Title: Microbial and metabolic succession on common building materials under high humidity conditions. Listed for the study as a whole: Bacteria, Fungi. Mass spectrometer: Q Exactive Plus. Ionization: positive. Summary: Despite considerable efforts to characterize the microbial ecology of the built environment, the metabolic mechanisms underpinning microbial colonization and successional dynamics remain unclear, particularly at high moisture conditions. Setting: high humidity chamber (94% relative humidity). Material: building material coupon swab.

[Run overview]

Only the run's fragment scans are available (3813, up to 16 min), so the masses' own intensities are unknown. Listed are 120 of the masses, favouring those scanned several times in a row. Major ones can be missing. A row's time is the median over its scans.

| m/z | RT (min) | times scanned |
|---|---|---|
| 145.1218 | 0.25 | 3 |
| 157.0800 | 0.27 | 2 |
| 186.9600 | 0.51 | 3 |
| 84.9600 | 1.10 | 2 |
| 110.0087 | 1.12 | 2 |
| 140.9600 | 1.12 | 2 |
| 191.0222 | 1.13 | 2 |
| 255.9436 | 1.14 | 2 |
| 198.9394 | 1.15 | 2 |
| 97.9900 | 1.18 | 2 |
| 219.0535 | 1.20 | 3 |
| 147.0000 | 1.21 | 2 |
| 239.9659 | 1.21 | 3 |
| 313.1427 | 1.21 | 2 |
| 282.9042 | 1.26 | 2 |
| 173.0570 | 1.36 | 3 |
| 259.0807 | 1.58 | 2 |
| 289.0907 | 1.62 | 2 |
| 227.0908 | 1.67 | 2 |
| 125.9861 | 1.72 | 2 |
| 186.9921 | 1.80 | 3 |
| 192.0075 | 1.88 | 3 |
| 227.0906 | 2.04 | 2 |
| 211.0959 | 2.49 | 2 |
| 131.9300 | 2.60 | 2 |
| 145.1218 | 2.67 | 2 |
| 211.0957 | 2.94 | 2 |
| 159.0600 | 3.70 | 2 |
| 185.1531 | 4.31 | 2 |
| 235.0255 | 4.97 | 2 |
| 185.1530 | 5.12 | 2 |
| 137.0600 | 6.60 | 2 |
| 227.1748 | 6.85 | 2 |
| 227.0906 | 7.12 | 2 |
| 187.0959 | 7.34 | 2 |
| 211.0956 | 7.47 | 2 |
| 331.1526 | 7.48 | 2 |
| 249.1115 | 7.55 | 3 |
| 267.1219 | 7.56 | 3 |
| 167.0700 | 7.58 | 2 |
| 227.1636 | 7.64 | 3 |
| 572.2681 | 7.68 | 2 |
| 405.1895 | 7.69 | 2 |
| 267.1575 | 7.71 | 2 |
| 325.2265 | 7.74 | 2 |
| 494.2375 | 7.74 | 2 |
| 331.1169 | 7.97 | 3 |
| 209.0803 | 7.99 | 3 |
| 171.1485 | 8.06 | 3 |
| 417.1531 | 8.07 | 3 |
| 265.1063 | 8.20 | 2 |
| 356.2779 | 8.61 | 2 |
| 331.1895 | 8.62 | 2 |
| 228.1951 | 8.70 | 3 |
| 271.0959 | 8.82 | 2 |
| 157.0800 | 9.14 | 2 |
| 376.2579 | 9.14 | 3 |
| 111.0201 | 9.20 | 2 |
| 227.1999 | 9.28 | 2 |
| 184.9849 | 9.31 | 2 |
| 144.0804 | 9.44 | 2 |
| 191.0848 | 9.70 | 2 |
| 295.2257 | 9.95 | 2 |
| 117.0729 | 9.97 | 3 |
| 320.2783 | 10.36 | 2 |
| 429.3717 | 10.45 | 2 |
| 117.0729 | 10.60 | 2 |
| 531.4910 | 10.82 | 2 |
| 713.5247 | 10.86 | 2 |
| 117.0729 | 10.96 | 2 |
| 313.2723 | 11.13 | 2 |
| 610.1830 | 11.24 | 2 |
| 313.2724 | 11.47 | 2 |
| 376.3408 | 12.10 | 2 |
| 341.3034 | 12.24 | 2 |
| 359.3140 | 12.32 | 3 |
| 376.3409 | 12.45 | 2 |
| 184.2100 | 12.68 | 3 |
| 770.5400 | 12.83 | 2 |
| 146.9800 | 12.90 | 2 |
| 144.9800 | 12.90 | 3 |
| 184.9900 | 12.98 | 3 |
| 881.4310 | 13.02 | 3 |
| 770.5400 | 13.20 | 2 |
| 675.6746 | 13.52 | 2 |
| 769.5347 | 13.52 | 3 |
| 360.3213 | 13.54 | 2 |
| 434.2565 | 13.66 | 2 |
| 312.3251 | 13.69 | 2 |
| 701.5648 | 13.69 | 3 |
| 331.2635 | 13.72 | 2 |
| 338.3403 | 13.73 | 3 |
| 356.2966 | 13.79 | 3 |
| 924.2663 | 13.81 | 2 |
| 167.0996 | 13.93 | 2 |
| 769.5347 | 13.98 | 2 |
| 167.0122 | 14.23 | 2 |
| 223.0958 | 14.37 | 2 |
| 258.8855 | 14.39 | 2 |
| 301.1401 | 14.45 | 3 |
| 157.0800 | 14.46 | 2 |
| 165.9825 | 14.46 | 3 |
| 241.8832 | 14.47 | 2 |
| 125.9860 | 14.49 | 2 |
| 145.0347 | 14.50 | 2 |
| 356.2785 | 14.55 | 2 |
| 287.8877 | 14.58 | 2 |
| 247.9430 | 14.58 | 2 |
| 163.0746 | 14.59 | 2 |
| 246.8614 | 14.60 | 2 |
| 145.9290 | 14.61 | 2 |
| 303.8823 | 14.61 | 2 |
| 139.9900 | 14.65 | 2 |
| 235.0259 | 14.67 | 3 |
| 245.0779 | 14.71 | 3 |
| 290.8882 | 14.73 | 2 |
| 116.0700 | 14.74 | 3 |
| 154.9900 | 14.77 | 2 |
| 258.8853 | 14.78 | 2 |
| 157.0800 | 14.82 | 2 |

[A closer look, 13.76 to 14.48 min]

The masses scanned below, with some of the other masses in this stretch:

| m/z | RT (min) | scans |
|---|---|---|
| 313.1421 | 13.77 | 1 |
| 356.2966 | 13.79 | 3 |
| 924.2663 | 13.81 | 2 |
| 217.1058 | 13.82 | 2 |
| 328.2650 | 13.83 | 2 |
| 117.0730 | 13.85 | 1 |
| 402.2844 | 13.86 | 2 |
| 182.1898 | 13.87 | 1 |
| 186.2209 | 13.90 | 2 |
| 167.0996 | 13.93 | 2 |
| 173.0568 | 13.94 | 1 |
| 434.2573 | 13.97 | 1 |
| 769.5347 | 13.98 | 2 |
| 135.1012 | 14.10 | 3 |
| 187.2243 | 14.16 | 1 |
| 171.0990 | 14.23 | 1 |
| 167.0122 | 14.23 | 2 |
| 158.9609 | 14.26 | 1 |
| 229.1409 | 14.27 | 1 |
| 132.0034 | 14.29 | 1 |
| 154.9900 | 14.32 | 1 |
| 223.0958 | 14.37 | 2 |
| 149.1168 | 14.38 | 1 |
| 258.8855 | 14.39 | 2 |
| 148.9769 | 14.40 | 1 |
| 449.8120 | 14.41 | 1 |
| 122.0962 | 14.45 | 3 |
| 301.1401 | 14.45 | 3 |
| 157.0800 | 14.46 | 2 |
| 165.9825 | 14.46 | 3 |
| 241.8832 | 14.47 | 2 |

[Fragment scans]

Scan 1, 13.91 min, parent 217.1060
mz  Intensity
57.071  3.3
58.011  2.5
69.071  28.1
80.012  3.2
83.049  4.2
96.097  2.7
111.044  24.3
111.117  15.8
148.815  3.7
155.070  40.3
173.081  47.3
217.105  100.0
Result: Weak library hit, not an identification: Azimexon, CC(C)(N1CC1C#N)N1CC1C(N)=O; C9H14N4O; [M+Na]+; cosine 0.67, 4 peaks. Formula candidates: C10H17O5+ 0.82. The first would be C10H16O5 as [M+H]+. If C10H17O5+: fragments: 173.081 C8H13O4+, 155.070 C8H11O3+, 111.117 C8H15+, 111.044 C6H7O2+, 83.049 C5H7O+, 69.071 C5H9+, 57.071 C4H9+.

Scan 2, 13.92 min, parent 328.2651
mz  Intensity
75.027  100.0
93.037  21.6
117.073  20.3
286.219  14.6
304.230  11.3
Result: Formula candidates: C19H38NOS+ 0.20. Mass differences fit C3H6 to 286.219.

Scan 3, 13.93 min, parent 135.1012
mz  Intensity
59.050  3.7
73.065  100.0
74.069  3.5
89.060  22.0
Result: Likely 2-(2-Ethoxyethoxy)ethanol, CCOCCOCCO (C6H14O3, [M+H]+).
Chance of each structure for C6H14O3 [M+H]+: 2-(2-Ethoxyethoxy)ethanol, CCOCCOCCO: 80%; other: 20%
Annotated peaks: 89.060 C4H9O2+ (C2H6O lost); 73.065 C4H9O+ (piece *CCOCC)

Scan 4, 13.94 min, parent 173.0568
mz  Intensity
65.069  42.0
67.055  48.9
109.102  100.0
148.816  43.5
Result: The ion is C6H14KO3+. This ion alone may not settle the call.

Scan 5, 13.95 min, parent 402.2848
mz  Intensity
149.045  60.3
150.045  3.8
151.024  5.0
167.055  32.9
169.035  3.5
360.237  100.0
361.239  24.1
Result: Reads as siloxane background ion.

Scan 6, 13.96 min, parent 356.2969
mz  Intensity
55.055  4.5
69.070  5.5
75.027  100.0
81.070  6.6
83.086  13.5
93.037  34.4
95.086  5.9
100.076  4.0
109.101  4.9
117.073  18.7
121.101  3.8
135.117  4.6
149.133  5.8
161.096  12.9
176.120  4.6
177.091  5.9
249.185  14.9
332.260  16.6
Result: Tentative composition C21H42NOS+. This scan alone may not settle the call.
Annotated peaks: 149.133 C11H17+; 135.117 C10H15+; 117.073 C6H13S+; 109.101 C8H13+; 100.076 C5H10NO+; 95.086 C7H11+; 93.037 C3H9OS+; 83.086 C6H11+; 81.070 C6H9+; 75.027 C3H7S+; 69.070 C5H9+; 55.055 C4H7+

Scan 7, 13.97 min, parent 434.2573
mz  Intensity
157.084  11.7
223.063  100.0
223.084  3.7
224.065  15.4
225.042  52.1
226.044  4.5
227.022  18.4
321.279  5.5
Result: Reads as siloxane background ion.

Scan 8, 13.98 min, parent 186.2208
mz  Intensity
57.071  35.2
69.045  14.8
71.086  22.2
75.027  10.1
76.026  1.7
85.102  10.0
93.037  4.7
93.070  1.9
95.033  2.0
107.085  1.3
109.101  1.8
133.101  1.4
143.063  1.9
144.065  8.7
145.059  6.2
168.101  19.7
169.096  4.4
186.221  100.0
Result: The ion is C12H28N+.

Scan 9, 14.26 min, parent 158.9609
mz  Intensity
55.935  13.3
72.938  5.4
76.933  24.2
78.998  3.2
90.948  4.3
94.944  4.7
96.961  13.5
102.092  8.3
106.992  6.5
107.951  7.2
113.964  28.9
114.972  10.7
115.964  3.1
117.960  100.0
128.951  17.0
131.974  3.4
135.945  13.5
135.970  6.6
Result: Reads as inorganic or metal-containing ion.

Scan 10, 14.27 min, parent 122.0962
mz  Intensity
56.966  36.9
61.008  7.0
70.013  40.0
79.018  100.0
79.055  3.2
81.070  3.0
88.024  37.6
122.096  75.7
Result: Tentative composition C8H12N+. The call may need more than this one scan. Some main peaks are unassigned, so the spectrum may be mixed.

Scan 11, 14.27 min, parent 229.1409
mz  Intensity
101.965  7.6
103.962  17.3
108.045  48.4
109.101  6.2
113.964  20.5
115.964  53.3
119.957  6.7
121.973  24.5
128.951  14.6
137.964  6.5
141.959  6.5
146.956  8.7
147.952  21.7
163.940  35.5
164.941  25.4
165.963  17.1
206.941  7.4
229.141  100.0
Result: Reads as inorganic or metal-containing ion. This scan alone may not settle the call.

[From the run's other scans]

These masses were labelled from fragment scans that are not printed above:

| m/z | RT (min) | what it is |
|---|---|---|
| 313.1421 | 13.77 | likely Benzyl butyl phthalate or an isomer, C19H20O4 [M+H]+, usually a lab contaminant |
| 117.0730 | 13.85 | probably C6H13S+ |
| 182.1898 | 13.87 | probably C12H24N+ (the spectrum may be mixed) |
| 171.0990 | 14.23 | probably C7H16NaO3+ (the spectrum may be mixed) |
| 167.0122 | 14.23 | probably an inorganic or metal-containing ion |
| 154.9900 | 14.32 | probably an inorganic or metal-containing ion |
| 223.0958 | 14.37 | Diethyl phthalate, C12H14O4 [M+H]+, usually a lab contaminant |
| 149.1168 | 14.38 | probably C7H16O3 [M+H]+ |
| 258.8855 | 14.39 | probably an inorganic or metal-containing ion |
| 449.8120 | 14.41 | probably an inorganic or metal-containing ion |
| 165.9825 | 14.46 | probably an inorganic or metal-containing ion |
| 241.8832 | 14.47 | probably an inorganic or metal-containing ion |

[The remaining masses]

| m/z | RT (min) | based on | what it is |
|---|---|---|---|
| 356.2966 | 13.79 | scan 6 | tentatively C21H42NOS+ |
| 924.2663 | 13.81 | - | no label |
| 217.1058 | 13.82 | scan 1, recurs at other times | no label (perhaps background, or a peak's tail) |
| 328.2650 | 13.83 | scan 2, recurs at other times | no label (perhaps background, or a peak's tail) |
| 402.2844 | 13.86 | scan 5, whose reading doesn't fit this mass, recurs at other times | no label (perhaps background, or a peak's tail) |
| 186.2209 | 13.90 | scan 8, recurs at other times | probably C12H28N+ (perhaps background, or a peak's tail) |
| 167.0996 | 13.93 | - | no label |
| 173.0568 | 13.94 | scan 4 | probably C6H14KO3+ |
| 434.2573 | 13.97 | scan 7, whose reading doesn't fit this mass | no label |
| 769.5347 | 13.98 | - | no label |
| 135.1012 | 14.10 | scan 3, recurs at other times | likely 2-(2-Ethoxyethoxy)ethanol, C6H14O3 [M+H]+, usually a lab contaminant (perhaps background, or a peak's tail) |
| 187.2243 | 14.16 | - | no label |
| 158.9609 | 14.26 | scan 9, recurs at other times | probably an inorganic or metal-containing ion (perhaps background, or a peak's tail) |
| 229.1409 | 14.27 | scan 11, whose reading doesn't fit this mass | no label |
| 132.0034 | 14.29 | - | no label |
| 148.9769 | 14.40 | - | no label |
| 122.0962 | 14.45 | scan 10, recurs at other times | tentatively C8H12N+ (the spectrum may be mixed) (perhaps background, or a peak's tail) |
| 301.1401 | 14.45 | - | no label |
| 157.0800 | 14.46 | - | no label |